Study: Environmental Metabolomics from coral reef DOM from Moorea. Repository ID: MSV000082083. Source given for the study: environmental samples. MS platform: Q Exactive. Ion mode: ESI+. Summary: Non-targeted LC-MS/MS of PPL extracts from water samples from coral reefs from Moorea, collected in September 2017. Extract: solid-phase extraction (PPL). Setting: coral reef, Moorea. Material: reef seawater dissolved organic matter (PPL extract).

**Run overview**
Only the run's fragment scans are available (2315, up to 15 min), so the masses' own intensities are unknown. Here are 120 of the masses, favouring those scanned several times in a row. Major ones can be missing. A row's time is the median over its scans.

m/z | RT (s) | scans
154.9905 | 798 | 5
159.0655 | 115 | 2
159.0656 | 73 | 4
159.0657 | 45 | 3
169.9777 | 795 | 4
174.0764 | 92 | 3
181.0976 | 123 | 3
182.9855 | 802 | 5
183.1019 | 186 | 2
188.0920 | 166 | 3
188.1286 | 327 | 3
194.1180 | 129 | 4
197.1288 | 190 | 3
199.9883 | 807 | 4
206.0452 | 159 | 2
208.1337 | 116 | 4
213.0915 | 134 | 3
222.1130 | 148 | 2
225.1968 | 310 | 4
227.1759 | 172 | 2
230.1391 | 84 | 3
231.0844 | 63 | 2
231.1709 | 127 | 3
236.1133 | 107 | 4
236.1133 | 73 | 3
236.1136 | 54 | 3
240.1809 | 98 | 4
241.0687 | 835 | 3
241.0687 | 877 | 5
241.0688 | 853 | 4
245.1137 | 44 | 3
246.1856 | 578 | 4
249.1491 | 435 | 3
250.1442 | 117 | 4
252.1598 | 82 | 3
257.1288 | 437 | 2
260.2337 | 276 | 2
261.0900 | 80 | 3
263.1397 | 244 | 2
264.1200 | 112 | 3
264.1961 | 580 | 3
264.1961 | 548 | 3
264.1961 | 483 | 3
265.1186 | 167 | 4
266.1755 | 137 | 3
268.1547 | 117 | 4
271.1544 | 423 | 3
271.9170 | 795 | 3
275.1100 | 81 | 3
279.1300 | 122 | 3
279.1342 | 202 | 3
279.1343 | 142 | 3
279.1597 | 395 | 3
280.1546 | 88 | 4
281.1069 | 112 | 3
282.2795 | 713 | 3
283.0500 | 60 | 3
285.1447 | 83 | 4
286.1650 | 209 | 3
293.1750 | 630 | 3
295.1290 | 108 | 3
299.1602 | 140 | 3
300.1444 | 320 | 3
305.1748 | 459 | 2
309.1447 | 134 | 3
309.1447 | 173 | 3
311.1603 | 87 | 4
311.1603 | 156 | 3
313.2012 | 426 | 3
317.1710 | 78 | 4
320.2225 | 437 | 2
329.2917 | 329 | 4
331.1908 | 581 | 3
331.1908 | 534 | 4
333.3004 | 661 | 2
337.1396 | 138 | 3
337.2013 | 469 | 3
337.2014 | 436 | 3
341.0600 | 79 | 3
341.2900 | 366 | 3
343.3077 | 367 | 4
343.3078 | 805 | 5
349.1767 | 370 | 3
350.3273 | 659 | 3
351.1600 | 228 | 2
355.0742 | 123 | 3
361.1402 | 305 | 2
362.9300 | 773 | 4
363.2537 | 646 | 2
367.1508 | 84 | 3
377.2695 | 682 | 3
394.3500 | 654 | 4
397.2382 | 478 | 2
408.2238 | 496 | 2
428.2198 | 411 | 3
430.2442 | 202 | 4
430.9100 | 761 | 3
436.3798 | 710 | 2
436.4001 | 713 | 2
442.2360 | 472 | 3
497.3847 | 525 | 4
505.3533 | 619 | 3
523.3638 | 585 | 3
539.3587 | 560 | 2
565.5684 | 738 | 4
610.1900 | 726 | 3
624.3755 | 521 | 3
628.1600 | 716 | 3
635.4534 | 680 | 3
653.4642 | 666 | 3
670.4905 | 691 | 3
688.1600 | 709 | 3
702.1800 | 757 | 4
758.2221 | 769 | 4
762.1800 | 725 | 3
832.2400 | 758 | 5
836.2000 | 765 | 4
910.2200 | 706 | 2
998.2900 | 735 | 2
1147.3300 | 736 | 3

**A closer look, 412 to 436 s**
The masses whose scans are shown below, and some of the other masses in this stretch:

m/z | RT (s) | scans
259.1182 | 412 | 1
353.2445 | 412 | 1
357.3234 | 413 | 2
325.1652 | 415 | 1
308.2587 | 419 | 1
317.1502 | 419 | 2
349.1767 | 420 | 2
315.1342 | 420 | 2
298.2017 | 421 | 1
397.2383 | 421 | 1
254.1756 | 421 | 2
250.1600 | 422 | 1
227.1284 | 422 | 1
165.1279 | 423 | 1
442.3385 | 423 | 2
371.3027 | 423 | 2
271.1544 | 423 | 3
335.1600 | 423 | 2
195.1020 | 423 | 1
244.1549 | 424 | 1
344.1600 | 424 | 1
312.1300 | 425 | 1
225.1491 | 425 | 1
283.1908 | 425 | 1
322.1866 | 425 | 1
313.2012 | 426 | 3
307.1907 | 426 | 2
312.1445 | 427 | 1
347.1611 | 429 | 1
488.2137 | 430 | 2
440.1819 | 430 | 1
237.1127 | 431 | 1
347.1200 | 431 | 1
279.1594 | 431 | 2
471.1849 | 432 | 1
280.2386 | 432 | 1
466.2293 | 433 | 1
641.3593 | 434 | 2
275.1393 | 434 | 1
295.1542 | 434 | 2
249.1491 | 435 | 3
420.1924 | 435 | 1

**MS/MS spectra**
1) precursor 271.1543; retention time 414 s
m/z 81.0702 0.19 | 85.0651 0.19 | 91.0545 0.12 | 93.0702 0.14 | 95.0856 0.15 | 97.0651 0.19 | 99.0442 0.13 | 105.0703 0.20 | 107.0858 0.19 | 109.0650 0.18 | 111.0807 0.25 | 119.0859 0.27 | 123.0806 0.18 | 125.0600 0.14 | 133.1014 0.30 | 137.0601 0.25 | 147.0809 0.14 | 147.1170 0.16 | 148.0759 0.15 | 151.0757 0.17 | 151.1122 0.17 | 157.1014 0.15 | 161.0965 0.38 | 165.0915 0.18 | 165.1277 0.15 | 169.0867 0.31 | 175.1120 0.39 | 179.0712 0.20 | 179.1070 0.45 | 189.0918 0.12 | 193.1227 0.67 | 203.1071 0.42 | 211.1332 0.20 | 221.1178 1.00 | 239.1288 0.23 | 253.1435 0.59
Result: Composition C14H23O5+; not identified further. Confidence 1.00.
Peak formulas, by exact mass:
81.0702 C6H9+ (C8H14O5 lost)
85.0651 C5H9O+ (C9H14O4 lost)
91.0545 C7H7+ (C7H16O5 lost)
93.0702 C7H9+ (C7H14O5 lost)
95.0856 C7H11+ (C7H12O5 lost)
97.0651 C6H9O+ (C8H14O4 lost)
99.0442 C5H7O2+ (C9H16O3 lost)
105.0703 C8H9+ (C6H14O5 lost)
107.0858 C8H11+ (C6H12O5 lost)
109.0650 C7H9O+ (C7H14O4 lost)
111.0807 C7H11O+ (C7H12O4 lost)
119.0859 C9H11+ (C5H12O5 lost)
123.0806 C8H11O+ (C6H12O4 lost)
125.0600 C7H9O2+ (C7H14O3 lost)
133.1014 C10H13+ (C4H10O5 lost)
137.0601 C8H9O2+ (C6H14O3 lost)
147.0809 C10H11O+
147.1170 C11H15+ (C3H8O5 lost)
151.0757 C9H11O2+ (C5H12O3 lost)
151.1122 C10H15O+ (C4H8O4 lost)
157.1014 C12H13+
161.0965 C11H13O+
165.0915 C10H13O2+ (C4H10O3 lost)
165.1277 C11H17O+ (C3H6O4 lost)
169.0867 C9H13O3+ (C5H10O2 lost)
175.1120 C12H15O+
179.1070 C11H15O2+ (C3H8O3 lost)
189.0918 C12H13O2+
193.1227 C12H17O2+ (C2H6O3 lost)
203.1071 C13H15O2+
211.1332 C12H19O3+ (C2H4O2 lost)
221.1178 C13H17O3+
239.1288 C13H19O4+ (CH4O lost)
253.1435 C14H21O4+ (H2O lost)

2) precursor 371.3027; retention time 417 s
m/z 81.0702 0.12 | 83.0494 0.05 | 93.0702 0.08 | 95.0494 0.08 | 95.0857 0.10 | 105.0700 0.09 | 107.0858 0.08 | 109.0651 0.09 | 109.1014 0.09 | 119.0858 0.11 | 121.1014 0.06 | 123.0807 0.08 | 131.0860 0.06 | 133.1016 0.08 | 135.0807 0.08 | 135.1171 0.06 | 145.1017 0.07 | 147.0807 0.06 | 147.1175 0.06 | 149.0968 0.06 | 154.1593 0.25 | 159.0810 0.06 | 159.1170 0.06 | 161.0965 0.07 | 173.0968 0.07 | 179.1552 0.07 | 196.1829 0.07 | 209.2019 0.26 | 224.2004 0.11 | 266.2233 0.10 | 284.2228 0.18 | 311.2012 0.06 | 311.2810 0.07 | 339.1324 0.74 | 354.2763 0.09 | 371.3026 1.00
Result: C19H39N4O3+; most likely C19H38N4O3 as [M+H]+. No structure assigned. This scan alone may not settle the call. Confidence 0.73.
Peak formulas, by exact mass:
81.0702 C6H9+
83.0494 C5H7O+
93.0702 C7H9+
95.0494 C6H7O+
95.0857 C7H11+
105.0700 C8H9+
107.0858 C8H11+
109.0651 C7H9O+
109.1014 C8H13+
119.0858 C9H11+
121.1014 C9H13+
123.0807 C8H11O+
131.0860 C10H11+
133.1016 C10H13+
135.0807 C9H11O+
135.1171 C10H15+
145.1017 C11H13+
147.0807 C10H11O+
147.1175 C11H15+
149.0968 C10H13O+
154.1593 C10H20N+
159.0810 C11H11O+
159.1170 C12H15+
161.0965 C11H13O+
173.0968 C12H13O+
179.1552 C11H19N2+ (C8H20N2O3 lost)
209.2019 C13H25N2+ (C6H14N2O3 lost)
266.2233 C15H28N3O+ (C4H11NO2 lost)
284.2228 C16H30NO3+ (C3H9N3 lost)
311.2810 C17H35N4O+ (C2H4O2 lost)
354.2763 C19H36N3O3+ (NH3 lost)
371.3026 C19H39N4O3+ precursor

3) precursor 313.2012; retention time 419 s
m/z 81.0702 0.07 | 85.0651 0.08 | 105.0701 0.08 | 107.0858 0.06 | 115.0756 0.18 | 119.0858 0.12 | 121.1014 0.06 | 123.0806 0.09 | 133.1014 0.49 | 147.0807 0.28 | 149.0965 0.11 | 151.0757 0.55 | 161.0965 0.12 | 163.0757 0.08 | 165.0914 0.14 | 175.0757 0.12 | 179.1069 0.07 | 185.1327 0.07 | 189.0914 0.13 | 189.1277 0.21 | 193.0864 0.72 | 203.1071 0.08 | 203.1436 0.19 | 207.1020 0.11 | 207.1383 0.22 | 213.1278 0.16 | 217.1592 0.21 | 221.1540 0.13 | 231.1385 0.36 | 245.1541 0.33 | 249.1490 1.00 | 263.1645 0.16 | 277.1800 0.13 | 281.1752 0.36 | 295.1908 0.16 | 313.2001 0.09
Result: C17H29O5+; most likely C17H28O5 as [M+H]+. No structure assigned. Confidence 0.94.
Peak formulas, by exact mass:
81.0702 C6H9+
85.0651 C5H9O+
105.0701 C8H9+
107.0858 C8H11+
115.0756 C6H11O2+ (C11H18O3 lost)
119.0858 C9H11+ (C8H18O5 lost)
121.1014 C9H13+ (C8H16O5 lost)
123.0806 C8H11O+ (C9H18O4 lost)
133.1014 C10H13+ (C7H16O5 lost)
147.0807 C10H11O+
149.0965 C10H13O+ (C7H16O4 lost)
151.0757 C9H11O2+ (C8H18O3 lost)
161.0965 C11H13O+
163.0757 C10H11O2+
165.0914 C10H13O2+ (C7H16O3 lost)
179.1069 C11H15O2+ (C6H14O3 lost)
185.1327 C14H17+
203.1436 C14H19O+
207.1383 C13H19O2+ (C4H10O3 lost)
213.1278 C15H17O+
217.1592 C15H21O+
221.1540 C14H21O2+ (C3H8O3 lost)
231.1385 C15H19O2+
245.1541 C16H21O2+
249.1490 C15H21O3+
263.1645 C16H23O3+
277.1800 C17H25O3+ (2 H2O lost)
281.1752 C16H25O4+ (CH4O lost)
295.1908 C17H27O4+ (H2O lost)
313.2001 C17H29O5+ precursor

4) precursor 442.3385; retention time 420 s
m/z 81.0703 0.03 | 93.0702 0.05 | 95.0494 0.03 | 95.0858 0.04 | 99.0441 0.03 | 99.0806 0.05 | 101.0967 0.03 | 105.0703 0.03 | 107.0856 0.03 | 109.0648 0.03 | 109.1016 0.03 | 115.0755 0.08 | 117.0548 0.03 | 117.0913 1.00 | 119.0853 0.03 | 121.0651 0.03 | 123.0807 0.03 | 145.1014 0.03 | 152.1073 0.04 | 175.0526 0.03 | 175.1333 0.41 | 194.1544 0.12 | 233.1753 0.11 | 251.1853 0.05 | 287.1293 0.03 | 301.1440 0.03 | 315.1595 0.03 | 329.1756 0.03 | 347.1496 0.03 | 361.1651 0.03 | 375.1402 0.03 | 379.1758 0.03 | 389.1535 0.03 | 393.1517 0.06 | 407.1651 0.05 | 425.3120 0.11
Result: Likely PPG (7), CC(O)COC(C)COC(C)COC(C)COC(C)COC(C)COC(C)CO (C21H44O8, [M+NH4]+). Confidence 0.72. Class: Organooxygen compounds.
Peak formulas, by exact mass:
93.0702 C7H9+
99.0806 C6H11O+
115.0755 C6H11O2+
117.0913 C6H13O2+
175.1333 C9H19O3+
194.1544 C12H20NO+
233.1753 C12H25O4+
251.1853 C12H27O5+ (C9H21NO3 lost)
425.3120 C21H45O8+ (NH3 lost)
Structure candidates for C21H44O8 [M+NH4]+, most likely first:
PPG (7), CC(O)COC(C)COC(C)COC(C)COC(C)COC(C)COC(C)CO 0.72
CC(O)COCC(C)OCC(C)OCC(C)OCC(C)OCC(C)OCC(C)O 0.04
other 0.24

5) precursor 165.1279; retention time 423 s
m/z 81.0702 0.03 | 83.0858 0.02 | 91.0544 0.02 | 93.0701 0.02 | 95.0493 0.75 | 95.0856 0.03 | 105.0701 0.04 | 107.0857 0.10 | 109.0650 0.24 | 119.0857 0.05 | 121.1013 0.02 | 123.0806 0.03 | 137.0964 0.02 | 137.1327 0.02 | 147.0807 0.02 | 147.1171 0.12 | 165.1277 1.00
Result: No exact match. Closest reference: Cashmeran, CC1C(C)(C)C2=C(C(=O)CCC2)C1(C)C ([M+H]+ 207.1743), shifted by -42.0470 (-C3H6). (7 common, 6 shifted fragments) So [M+H]+ of C11H16O. The link is tentative.
Peak formulas, by exact mass:
81.0702 C6H9+ (C5H8O lost)
91.0544 C7H7+ (C4H10O lost)
93.0701 C7H9+ (C4H8O lost)
95.0493 C6H7O+ (C5H10 lost)
95.0856 C7H11+ (C4H6O lost)
105.0701 C8H9+ (C3H8O lost)
107.0857 C8H11+ (C3H6O lost)
109.0650 C7H9O+ (C4H8 lost)
119.0857 C9H11+ (C2H6O lost)
121.1013 C9H13+ (C2H4O lost)
123.0806 C8H11O+ (C3H6 lost)
137.0964 C9H13O+ (C2H4 lost)
147.1171 C11H15+ (H2O lost)
165.1277 C11H17O+ precursor

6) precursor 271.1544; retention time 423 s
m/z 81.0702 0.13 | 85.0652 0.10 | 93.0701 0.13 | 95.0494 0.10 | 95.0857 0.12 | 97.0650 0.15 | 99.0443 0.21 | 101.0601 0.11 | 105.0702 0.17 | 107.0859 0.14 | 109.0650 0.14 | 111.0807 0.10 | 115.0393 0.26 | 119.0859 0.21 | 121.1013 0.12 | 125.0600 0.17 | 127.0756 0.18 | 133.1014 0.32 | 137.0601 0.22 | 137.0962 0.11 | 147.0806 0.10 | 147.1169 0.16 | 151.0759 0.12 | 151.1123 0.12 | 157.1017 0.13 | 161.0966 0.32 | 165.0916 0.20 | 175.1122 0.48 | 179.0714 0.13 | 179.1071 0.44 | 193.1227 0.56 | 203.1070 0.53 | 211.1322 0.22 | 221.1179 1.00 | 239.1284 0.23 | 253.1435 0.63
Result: Composition C14H23O5+; not identified further. Confidence 1.00.
Peak formulas, by exact mass:
81.0702 C6H9+ (C8H14O5 lost)
85.0652 C5H9O+ (C9H14O4 lost)
93.0701 C7H9+ (C7H14O5 lost)
95.0494 C6H7O+ (C8H16O4 lost)
95.0857 C7H11+ (C7H12O5 lost)
97.0650 C6H9O+ (C8H14O4 lost)
99.0443 C5H7O2+ (C9H16O3 lost)
101.0601 C5H9O2+ (C9H14O3 lost)
105.0702 C8H9+ (C6H14O5 lost)
107.0859 C8H11+ (C6H12O5 lost)
109.0650 C7H9O+ (C7H14O4 lost)
111.0807 C7H11O+ (C7H12O4 lost)
115.0393 C5H7O3+ (C9H16O2 lost)
119.0859 C9H11+ (C5H12O5 lost)
121.1013 C9H13+ (C5H10O5 lost)
125.0600 C7H9O2+ (C7H14O3 lost)
127.0756 C7H11O2+ (C7H12O3 lost)
133.1014 C10H13+ (C4H10O5 lost)
137.0601 C8H9O2+ (C6H14O3 lost)
137.0962 C9H13O+ (C5H10O4 lost)
147.0806 C10H11O+
147.1169 C11H15+ (C3H8O5 lost)
151.0759 C9H11O2+ (C5H12O3 lost)
151.1123 C10H15O+ (C4H8O4 lost)
157.1017 C12H13+
161.0966 C11H13O+
165.0916 C10H13O2+ (C4H10O3 lost)
175.1122 C12H15O+
179.1071 C11H15O2+ (C3H8O3 lost)
193.1227 C12H17O2+ (C2H6O3 lost)
203.1070 C13H15O2+
221.1179 C13H17O3+
239.1284 C13H19O4+ (CH4O lost)
253.1435 C14H21O4+ (H2O lost)

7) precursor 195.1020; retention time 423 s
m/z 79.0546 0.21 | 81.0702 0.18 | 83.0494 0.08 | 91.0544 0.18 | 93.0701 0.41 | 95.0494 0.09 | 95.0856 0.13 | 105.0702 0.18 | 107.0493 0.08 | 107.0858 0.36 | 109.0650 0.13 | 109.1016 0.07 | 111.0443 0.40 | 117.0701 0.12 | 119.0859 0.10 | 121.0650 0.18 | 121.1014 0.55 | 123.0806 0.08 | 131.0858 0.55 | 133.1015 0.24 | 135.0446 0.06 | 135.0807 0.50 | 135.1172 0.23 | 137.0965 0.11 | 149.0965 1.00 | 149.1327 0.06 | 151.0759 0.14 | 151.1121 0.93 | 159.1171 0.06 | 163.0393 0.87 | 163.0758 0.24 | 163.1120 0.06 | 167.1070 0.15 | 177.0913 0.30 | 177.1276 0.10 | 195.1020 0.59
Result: Composition C11H15O3+; not identified further. Confidence 0.99.
Peak formulas, by exact mass:
79.0546 C6H7+ (C5H8O3 lost)
81.0702 C6H9+ (C5H6O3 lost)
83.0494 C5H7O+ (C6H8O2 lost)
91.0544 C7H7+ (C4H8O3 lost)
93.0701 C7H9+ (C4H6O3 lost)
95.0494 C6H7O+ (C5H8O2 lost)
95.0856 C7H11+ (C4H4O3 lost)
105.0702 C8H9+ (C3H6O3 lost)
107.0493 C7H7O+ (C4H8O2 lost)
107.0858 C8H11+ (C3H4O3 lost)
109.0650 C7H9O+ (C4H6O2 lost)
109.1016 C8H13+ (C3H2O3 lost)
111.0443 C6H7O2+ (C5H8O lost)
117.0701 C9H9+ (C2H6O3 lost)
119.0859 C9H11+ (C2H4O3 lost)
121.0650 C8H9O+ (C3H6O2 lost)
121.1014 C9H13+ (C2H2O3 lost)
123.0806 C8H11O+ (C3H4O2 lost)
131.0858 C10H11+ (CH2O2 + H2O lost)
133.1015 C10H13+ (CH2O3 lost)
135.0446 C8H7O2+ (C3H8O lost)
135.0807 C9H11O+ (C2H4O2 lost)
137.0965 C9H13O+ (C2H2O2 lost)
149.0965 C10H13O+ (CH2O2 lost)
151.0759 C9H11O2+ (C2H4O lost)
151.1121 C10H15O+ (CO2 lost)
163.0758 C10H11O2+ (CH4O lost)
167.1070 C10H15O2+ (CO lost)
177.0913 C11H13O2+ (H2O lost)
195.1020 C11H15O3+ precursor

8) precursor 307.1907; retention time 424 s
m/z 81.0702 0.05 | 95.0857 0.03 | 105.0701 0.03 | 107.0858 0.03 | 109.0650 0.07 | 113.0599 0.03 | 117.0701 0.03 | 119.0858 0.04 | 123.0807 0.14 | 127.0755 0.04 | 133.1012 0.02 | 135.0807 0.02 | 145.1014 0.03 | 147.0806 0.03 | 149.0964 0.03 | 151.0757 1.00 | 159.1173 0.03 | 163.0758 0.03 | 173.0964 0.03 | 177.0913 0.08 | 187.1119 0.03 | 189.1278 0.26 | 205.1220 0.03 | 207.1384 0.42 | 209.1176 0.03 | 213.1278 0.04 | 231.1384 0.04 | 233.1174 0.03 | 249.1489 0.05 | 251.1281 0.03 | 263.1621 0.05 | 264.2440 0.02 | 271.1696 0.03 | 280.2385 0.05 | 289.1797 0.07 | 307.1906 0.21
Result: Composition C18H27O4+; not identified further. Confidence 1.00.
Peak formulas, by exact mass:
81.0702 C6H9+
109.0650 C7H9O+ (C11H18O3 lost)
123.0807 C8H11O+ (C10H16O3 lost)
151.0757 C9H11O2+ (C9H16O2 lost)
177.0913 C11H13O2+ (C7H14O2 lost)
189.1278 C13H17O+ (C5H10O3 lost)
207.1384 C13H19O2+ (C5H8O2 lost)
213.1278 C15H17O+
249.1489 C15H21O3+ (C3H6O lost)
289.1797 C18H25O3+ (H2O lost)
307.1906 C18H27O4+ precursor

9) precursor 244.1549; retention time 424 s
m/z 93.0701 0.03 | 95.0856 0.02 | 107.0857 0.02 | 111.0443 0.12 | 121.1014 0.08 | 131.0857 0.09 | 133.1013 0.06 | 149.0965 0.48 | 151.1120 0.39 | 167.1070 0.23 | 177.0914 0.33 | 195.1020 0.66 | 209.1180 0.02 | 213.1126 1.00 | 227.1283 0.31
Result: Composition C12H22NO4+; not identified further. Confidence 1.00.
Peak formulas, by exact mass:
111.0443 C6H7O2+ (C6H15NO2 lost)
121.1014 C9H13+ (C3H9NO4 lost)
131.0857 C10H11+
133.1013 C10H13+
149.0965 C10H13O+
151.1120 C10H15O+ (C2H7NO3 lost)
167.1070 C10H15O2+ (C2H7NO2 lost)
177.0914 C11H13O2+
195.1020 C11H15O3+
213.1126 C11H17O4+ (CH5N lost)
227.1283 C12H19O4+ (NH3 lost)

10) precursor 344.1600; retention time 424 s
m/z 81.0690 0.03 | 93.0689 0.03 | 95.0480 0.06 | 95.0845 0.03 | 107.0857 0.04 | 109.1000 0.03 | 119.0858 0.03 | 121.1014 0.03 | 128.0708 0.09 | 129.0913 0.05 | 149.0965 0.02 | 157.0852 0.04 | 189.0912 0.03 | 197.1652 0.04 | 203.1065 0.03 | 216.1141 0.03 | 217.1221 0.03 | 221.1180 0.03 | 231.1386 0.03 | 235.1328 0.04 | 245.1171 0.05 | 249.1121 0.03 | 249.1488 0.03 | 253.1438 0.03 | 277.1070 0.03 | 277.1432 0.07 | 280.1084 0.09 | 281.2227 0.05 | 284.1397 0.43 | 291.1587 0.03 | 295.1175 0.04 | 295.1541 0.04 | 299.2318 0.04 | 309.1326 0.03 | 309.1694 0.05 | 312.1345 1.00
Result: Reads as metal adduct ion. Confidence 0.62.

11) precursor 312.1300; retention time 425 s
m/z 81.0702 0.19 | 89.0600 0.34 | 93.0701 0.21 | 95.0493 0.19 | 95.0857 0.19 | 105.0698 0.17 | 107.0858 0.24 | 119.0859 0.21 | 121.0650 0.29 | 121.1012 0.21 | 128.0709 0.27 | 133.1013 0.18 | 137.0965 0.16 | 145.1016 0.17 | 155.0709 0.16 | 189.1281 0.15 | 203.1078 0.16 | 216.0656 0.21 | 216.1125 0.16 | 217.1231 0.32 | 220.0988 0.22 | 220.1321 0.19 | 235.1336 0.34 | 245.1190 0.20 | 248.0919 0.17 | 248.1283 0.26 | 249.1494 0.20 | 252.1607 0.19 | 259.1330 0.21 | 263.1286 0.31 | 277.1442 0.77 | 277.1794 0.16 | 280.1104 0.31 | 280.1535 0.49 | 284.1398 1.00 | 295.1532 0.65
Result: By mass alone: 128.0709 C6H10NO2+, 121.1012 C9H13+, 107.0858 C8H11+, 105.0698 C8H9+, 95.0857 C7H11+, 95.0493 C6H7O+, 93.0701 C7H9+, 89.0600 C4H9O2+, 81.0702 C6H9+. Often a marker: 89.0600 (polyethylene glycol unit); isomers are possible.

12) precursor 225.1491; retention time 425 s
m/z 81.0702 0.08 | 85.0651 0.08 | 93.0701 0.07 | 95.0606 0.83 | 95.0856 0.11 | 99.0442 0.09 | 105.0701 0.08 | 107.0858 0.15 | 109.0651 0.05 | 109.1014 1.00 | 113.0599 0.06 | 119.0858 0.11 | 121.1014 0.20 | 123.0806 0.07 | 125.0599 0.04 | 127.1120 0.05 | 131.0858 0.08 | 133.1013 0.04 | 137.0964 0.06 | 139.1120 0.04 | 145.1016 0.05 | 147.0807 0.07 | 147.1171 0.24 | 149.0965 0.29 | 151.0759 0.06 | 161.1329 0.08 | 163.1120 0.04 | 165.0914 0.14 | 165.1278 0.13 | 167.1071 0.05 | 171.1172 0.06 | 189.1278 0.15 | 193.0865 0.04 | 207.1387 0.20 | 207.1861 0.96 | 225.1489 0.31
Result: C13H21O3+; most likely C13H20O3 as [M+H]+. No structure assigned. Confidence 0.86.
Peak formulas, by exact mass:
81.0702 C6H9+ (C7H12O3 lost)
85.0651 C5H9O+ (C8H12O2 lost)
93.0701 C7H9+ (C6H12O3 lost)
95.0856 C7H11+ (C6H10O3 lost)
99.0442 C5H7O2+ (C8H14O lost)
105.0701 C8H9+ (C5H12O3 lost)
107.0858 C8H11+ (C5H10O3 lost)
109.0651 C7H9O+ (C6H12O2 lost)
109.1014 C8H13+ (C5H8O3 lost)
113.0599 C6H9O2+ (C7H12O lost)
119.0858 C9H11+ (C4H10O3 lost)
121.1014 C9H13+ (C4H8O3 lost)
123.0806 C8H11O+ (C5H10O2 lost)
125.0599 C7H9O2+ (C6H12O lost)
127.1120 C8H15O+ (C5H6O2 lost)
131.0858 C10H11+
133.1013 C10H13+ (C3H8O3 lost)
137.0964 C9H13O+ (C4H8O2 lost)
139.1120 C9H15O+ (C4H6O2 lost)
145.1016 C11H13+
147.0807 C10H11O+
147.1171 C11H15+ (C2H6O3 lost)
149.0965 C10H13O+ (C3H8O2 lost)
151.0759 C9H11O2+ (C4H10O lost)
161.1329 C12H17+ (CH2O2 + H2O lost)
163.1120 C11H15O+ (C2H6O2 lost)
165.0914 C10H13O2+ (C3H8O lost)
165.1278 C11H17O+ (C2H4O2 lost)
167.1071 C10H15O2+ (C3H6O lost)
171.1172 C13H15+ (3 H2O lost)
189.1278 C13H17O+ (2 H2O lost)
207.1387 C13H19O2+ (H2O lost)
225.1489 C13H21O3+ precursor

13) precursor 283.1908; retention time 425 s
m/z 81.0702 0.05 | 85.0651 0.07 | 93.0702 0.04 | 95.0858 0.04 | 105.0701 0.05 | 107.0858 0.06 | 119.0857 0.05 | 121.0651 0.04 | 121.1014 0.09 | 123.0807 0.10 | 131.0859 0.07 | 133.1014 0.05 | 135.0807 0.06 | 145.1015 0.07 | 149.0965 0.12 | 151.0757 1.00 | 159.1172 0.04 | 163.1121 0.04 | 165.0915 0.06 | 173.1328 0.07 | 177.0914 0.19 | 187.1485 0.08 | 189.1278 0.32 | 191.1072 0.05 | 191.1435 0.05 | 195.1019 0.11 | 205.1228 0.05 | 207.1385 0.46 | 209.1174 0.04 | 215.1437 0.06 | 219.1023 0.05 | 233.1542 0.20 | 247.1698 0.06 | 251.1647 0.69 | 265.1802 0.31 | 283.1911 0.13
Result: C16H27O4+; most likely C16H26O4 as [M+H]+. No structure assigned. Confidence 0.86.
Peak formulas, by exact mass:
81.0702 C6H9+
85.0651 C5H9O+ (C11H18O3 lost)
93.0702 C7H9+ (C9H18O4 lost)
95.0858 C7H11+ (C9H16O4 lost)
105.0701 C8H9+ (C8H18O4 lost)
107.0858 C8H11+ (C8H16O4 lost)
119.0857 C9H11+ (C7H16O4 lost)
121.0651 C8H9O+ (C8H18O3 lost)
121.1014 C9H13+ (C7H14O4 lost)
123.0807 C8H11O+ (C8H16O3 lost)
131.0859 C10H11+
133.1014 C10H13+ (C6H14O4 lost)
135.0807 C9H11O+ (C7H16O3 lost)
145.1015 C11H13+
149.0965 C10H13O+ (C6H14O3 lost)
151.0757 C9H11O2+ (C7H16O2 lost)
165.0915 C10H13O2+ (C6H14O2 lost)
173.1328 C13H17+
187.1485 C14H19+
189.1278 C13H17O+
191.1435 C13H19O+ (C3H8O3 lost)
195.1019 C11H15O3+ (C5H12O lost)
205.1228 C13H17O2+
207.1385 C13H19O2+ (C3H8O2 lost)
209.1174 C12H17O3+ (C4H10O lost)
215.1437 C15H19O+
233.1542 C15H21O2+
247.1698 C16H23O2+ (2 H2O lost)
251.1647 C15H23O3+ (CH4O lost)
265.1802 C16H25O3+ (H2O lost)
283.1911 C16H27O4+ precursor

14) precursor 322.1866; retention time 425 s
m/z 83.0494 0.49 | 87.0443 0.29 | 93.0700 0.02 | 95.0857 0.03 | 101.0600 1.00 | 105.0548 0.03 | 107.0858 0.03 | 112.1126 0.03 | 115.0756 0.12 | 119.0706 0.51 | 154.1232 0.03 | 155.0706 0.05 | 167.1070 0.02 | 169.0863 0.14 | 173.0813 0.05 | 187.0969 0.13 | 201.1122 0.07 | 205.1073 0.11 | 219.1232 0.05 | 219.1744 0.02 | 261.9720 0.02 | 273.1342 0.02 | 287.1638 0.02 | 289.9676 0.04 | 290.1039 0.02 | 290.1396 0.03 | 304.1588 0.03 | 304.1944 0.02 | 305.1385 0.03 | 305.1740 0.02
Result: C14H28NO7+; most likely C14H24O7 as [M+NH4]+. No structure assigned. Confidence 0.96.
Peak formulas, by exact mass:
83.0494 C5H7O+
87.0443 C4H7O2+
101.0600 C5H9O2+
115.0756 C6H11O2+
119.0706 C5H11O3+
155.0706 C8H11O3+
169.0863 C9H13O3+
173.0813 C8H13O4+ (C6H15NO3 lost)
187.0969 C9H15O4+ (C5H13NO3 lost)
201.1122 C10H17O4+ (C4H11NO3 lost)
205.1073 C9H17O5+ (C5H11NO2 lost)
219.1232 C10H19O5+ (C4H9NO2 lost)

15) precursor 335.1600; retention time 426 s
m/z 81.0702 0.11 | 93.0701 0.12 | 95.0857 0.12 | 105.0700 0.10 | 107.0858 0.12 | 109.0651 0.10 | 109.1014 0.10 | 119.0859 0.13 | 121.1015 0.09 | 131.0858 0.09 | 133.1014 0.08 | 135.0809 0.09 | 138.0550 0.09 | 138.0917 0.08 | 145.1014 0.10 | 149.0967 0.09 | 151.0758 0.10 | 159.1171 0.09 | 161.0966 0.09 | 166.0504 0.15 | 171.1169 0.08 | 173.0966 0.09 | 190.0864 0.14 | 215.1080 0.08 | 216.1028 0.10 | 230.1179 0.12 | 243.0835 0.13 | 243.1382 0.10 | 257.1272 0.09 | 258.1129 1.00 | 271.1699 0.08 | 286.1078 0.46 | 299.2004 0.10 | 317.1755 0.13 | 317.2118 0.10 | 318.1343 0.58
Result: Composition C17H23N2O5+; not identified further. Confidence 1.00.
Peak formulas, by exact mass:
81.0702 C6H9+
93.0701 C7H9+
95.0857 C7H11+
105.0700 C8H9+
107.0858 C8H11+
109.0651 C7H9O+
109.1014 C8H13+
119.0859 C9H11+
121.1015 C9H13+
131.0858 C10H11+
133.1014 C10H13+
135.0809 C9H11O+
138.0550 C7H8NO2+ (C10H15NO3 lost)
138.0917 C8H12NO+ (C9H11NO4 lost)
145.1014 C11H13+ (C6H10N2O5 lost)
149.0967 C10H13O+ (C7H10N2O4 lost)
151.0758 C9H11O2+ (C8H12N2O3 lost)
159.1171 C12H15+ (C5H8N2O5 lost)
161.0966 C11H13O+ (C6H10N2O4 lost)
166.0504 C8H8NO3+ (C9H15NO2 lost)
171.1169 C13H15+ (C4H8N2O5 lost)
173.0966 C12H13O+ (C5H10N2O4 lost)
190.0864 C11H12NO2+ (C6H11NO3 lost)
215.1080 C14H15O2+ (C3H8N2O3 lost)
216.1028 C13H14NO2+ (C4H9NO3 lost)
230.1179 C14H16NO2+ (C3H7NO3 lost)
243.1382 C16H19O2+ (CH4N2O3 lost)
258.1129 C15H16NO3+ (C2H7NO2 lost)
286.1078 C16H16NO4+
318.1343 C17H20NO5+ (NH3 lost)

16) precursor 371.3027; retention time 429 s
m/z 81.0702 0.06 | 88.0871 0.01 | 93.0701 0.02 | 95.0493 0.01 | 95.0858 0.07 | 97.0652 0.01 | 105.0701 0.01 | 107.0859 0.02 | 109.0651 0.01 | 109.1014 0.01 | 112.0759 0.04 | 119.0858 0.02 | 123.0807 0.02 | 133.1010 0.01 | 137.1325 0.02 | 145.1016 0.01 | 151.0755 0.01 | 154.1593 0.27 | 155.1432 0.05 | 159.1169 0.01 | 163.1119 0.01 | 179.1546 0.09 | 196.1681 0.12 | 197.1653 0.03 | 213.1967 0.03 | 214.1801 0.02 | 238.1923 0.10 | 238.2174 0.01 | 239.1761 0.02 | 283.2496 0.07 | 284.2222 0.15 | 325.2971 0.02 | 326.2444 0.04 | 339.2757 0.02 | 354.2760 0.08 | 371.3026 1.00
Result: C19H39N4O3+; most likely C19H38N4O3 as [M+H]+. No structure assigned. Confidence 0.86.
Peak formulas, by exact mass:
81.0702 C6H9+
88.0871 C3H10N3+
93.0701 C7H9+
95.0493 C6H7O+
95.0858 C7H11+
97.0652 C6H9O+
105.0701 C8H9+
107.0859 C8H11+
109.0651 C7H9O+
109.1014 C8H13+
112.0759 C6H10NO+
119.0858 C9H11+
123.0807 C8H11O+
133.1010 C10H13+
137.1325 C10H17+
145.1016 C11H13+
151.0755 C9H11O2+
154.1593 C10H20N+
155.1432 C10H19O+
159.1169 C12H15+
163.1119 C11H15O+
179.1546 C11H19N2+ (C8H20N2O3 lost)
197.1653 C11H21N2O+ (C8H18N2O2 lost)
213.1967 C12H25N2O+ (C7H14N2O2 lost)
214.1801 C12H24NO2+ (C7H15N3O lost)
238.1923 C13H24N3O+ (C6H15NO2 lost)
238.2174 C15H28NO+ (C4H11N3O2 lost)
239.1761 C13H23N2O2+ (C6H16N2O lost)
283.2496 C15H31N4O+ (C4H8O2 lost)
284.2222 C16H30NO3+ (C3H9N3 lost)
325.2971 C18H37N4O+ (CH2O2 lost)
326.2444 C17H32N3O3+ (C2H7N lost)
339.2757 C18H35N4O2+ (CH4O lost)
354.2760 C19H36N3O3+ (NH3 lost)
371.3026 C19H39N4O3+ precursor

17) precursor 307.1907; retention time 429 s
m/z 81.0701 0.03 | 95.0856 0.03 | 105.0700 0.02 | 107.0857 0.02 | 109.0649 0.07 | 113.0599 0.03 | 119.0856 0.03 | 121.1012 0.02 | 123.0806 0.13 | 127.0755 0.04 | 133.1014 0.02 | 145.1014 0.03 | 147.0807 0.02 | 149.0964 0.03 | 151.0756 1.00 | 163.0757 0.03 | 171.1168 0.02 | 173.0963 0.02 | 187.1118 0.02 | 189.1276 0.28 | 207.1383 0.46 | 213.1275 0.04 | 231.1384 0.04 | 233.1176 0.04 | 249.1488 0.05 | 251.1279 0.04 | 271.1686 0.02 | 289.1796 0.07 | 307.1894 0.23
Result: Composition C18H27O4+; not identified further. Confidence 1.00.
Peak formulas, by exact mass:
109.0649 C7H9O+ (C11H18O3 lost)
123.0806 C8H11O+ (C10H16O3 lost)
127.0755 C7H11O2+ (C11H16O2 lost)
151.0756 C9H11O2+ (C9H16O2 lost)
189.1276 C13H17O+ (C5H10O3 lost)
207.1383 C13H19O2+ (C5H8O2 lost)
249.1488 C15H21O3+ (C3H6O lost)
289.1796 C18H25O3+ (H2O lost)
307.1894 C18H27O4+ precursor

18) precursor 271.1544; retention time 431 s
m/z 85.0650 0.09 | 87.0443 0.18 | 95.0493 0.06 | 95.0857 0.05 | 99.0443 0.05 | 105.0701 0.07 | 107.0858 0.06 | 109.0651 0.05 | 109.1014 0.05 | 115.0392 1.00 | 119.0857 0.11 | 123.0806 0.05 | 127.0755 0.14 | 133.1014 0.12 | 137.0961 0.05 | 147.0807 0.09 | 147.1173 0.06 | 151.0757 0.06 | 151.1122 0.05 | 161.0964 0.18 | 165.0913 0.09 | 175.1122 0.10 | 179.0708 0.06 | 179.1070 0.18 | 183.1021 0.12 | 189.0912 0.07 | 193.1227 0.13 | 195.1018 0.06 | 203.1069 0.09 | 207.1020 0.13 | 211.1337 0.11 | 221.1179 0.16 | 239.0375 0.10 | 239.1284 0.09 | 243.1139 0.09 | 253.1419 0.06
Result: Composition C14H23O5+; not identified further. Confidence 1.00.
Peak formulas, by exact mass:
85.0650 C5H9O+ (C9H14O4 lost)
87.0443 C4H7O2+ (C10H16O3 lost)
95.0493 C6H7O+ (C8H16O4 lost)
95.0857 C7H11+ (C7H12O5 lost)
99.0443 C5H7O2+ (C9H16O3 lost)
105.0701 C8H9+ (C6H14O5 lost)
107.0858 C8H11+ (C6H12O5 lost)
109.0651 C7H9O+ (C7H14O4 lost)
109.1014 C8H13+ (C6H10O5 lost)
115.0392 C5H7O3+ (C9H16O2 lost)
119.0857 C9H11+ (C5H12O5 lost)
123.0806 C8H11O+ (C6H12O4 lost)
127.0755 C7H11O2+ (C7H12O3 lost)
133.1014 C10H13+ (C4H10O5 lost)
137.0961 C9H13O+ (C5H10O4 lost)
147.0807 C10H11O+
147.1173 C11H15+ (C3H8O5 lost)
151.0757 C9H11O2+ (C5H12O3 lost)
151.1122 C10H15O+ (C4H8O4 lost)
161.0964 C11H13O+
165.0913 C10H13O2+ (C4H10O3 lost)
175.1122 C12H15O+
179.1070 C11H15O2+ (C3H8O3 lost)
183.1021 C10H15O3+ (C4H8O2 lost)
189.0912 C12H13O2+
193.1227 C12H17O2+ (C2H6O3 lost)
195.1018 C11H15O3+ (C3H8O2 lost)
203.1069 C13H15O2+
207.1020 C12H15O3+
211.1337 C12H19O3+ (C2H4O2 lost)
221.1179 C13H17O3+
239.1284 C13H19O4+ (CH4O lost)

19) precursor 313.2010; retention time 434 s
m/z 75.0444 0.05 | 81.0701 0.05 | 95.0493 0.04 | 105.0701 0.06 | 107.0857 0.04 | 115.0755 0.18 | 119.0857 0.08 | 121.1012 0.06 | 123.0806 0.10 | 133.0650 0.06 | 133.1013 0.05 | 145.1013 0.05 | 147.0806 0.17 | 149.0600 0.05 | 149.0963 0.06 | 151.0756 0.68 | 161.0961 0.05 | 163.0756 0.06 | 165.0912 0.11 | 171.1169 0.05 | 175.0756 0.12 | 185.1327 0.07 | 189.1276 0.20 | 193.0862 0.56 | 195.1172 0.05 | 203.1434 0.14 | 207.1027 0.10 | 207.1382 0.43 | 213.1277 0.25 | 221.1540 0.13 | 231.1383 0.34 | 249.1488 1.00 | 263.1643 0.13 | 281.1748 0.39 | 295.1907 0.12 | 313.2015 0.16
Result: C17H29O5+; most likely C17H28O5 as [M+H]+. No structure assigned. Confidence 0.83.
Peak formulas, by exact mass:
75.0444 C3H7O2+
81.0701 C6H9+
105.0701 C8H9+
107.0857 C8H11+
115.0755 C6H11O2+ (C11H18O3 lost)
119.0857 C9H11+ (C8H18O5 lost)
121.1012 C9H13+ (C8H16O5 lost)
123.0806 C8H11O+ (C9H18O4 lost)
133.0650 C9H9O+
133.1013 C10H13+ (C7H16O5 lost)
145.1013 C11H13+
147.0806 C10H11O+
149.0600 C9H9O2+
149.0963 C10H13O+ (C7H16O4 lost)
151.0756 C9H11O2+ (C8H18O3 lost)
161.0961 C11H13O+
163.0756 C10H11O2+
165.0912 C10H13O2+ (C7H16O3 lost)
171.1169 C13H15+
185.1327 C14H17+
195.1172 C15H15+
203.1434 C14H19O+
207.1382 C13H19O2+ (C4H10O3 lost)
213.1277 C15H17O+
221.1540 C14H21O2+ (C3H8O3 lost)
231.1383 C15H19O2+
249.1488 C15H21O3+
263.1643 C16H23O3+
281.1748 C16H25O4+ (CH4O lost)
295.1907 C17H27O4+ (H2O lost)
313.2015 C17H29O5+ precursor
Structure candidates for C17H28O5 [M+H]+, most likely first:
Arteether, CCOC1OC2OC3(C)CCC4C(C)CCC(C1C)C24OO3 0.11
methyl 9-(2-methoxy-3,4-dimethyl-5-oxofuran-2-yl)nonanoate, COC(=O)CCCCCCCCC1(OC)OC(=O)C(C)=C1C 0.10
other 0.79

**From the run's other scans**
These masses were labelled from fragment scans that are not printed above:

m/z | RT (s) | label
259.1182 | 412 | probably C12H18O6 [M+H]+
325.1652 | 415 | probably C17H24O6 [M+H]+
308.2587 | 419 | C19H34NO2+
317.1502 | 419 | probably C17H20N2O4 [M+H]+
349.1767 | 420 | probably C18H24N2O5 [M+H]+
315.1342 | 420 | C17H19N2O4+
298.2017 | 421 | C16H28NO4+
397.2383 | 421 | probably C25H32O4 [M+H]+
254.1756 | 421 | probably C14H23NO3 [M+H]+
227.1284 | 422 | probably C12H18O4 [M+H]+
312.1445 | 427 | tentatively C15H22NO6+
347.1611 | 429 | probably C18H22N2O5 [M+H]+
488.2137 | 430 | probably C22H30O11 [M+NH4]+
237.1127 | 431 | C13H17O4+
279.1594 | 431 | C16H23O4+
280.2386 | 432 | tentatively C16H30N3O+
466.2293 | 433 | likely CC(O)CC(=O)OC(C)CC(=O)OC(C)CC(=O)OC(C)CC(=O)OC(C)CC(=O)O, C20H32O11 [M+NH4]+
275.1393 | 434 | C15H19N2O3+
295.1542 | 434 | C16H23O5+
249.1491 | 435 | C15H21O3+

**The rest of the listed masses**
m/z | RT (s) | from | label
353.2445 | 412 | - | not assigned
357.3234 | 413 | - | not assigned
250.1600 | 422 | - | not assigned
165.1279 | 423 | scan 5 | probably C11H16O [M+H]+
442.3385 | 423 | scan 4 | likely PPG (7), C21H44O8 [M+NH4]+, usually a lab contaminant
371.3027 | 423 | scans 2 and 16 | probably C19H38N4O3 [M+H]+
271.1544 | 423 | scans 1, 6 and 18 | C14H23O5+
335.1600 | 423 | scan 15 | C17H23N2O5+
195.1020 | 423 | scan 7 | C11H15O3+
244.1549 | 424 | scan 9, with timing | probably [M+NH4]+ of the molecule that gives 227.1284 (C12H18O4)
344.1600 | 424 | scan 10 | probably a metal adduct ion
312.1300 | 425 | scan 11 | not assigned
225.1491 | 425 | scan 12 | probably C13H20O3 [M+H]+
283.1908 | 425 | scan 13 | probably C16H26O4 [M+H]+
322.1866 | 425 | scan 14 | probably C14H24O7 [M+NH4]+
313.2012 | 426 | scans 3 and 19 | probably C17H28O5 [M+H]+
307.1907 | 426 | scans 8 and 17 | C18H27O4+
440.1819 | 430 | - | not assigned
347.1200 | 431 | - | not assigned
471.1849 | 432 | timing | probably [M+Na]+ of the molecule that gives 466.2293 (C20H32O11)
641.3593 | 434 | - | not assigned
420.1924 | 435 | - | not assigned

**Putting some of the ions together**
- At 422 s, 2 masses probably come from one molecule, C12H18O4: 227.1284 [M+H]+ and 244.1549 [M+NH4]+.
- At 433 s, 2 masses probably come from one molecule, likely CC(O)CC(=O)OC(C)CC(=O)OC(C)CC(=O)OC(C)CC(=O)OC(C)CC(=O)O (C20H32O11): 466.2293 [M+NH4]+ and 471.1849 [M+Na]+.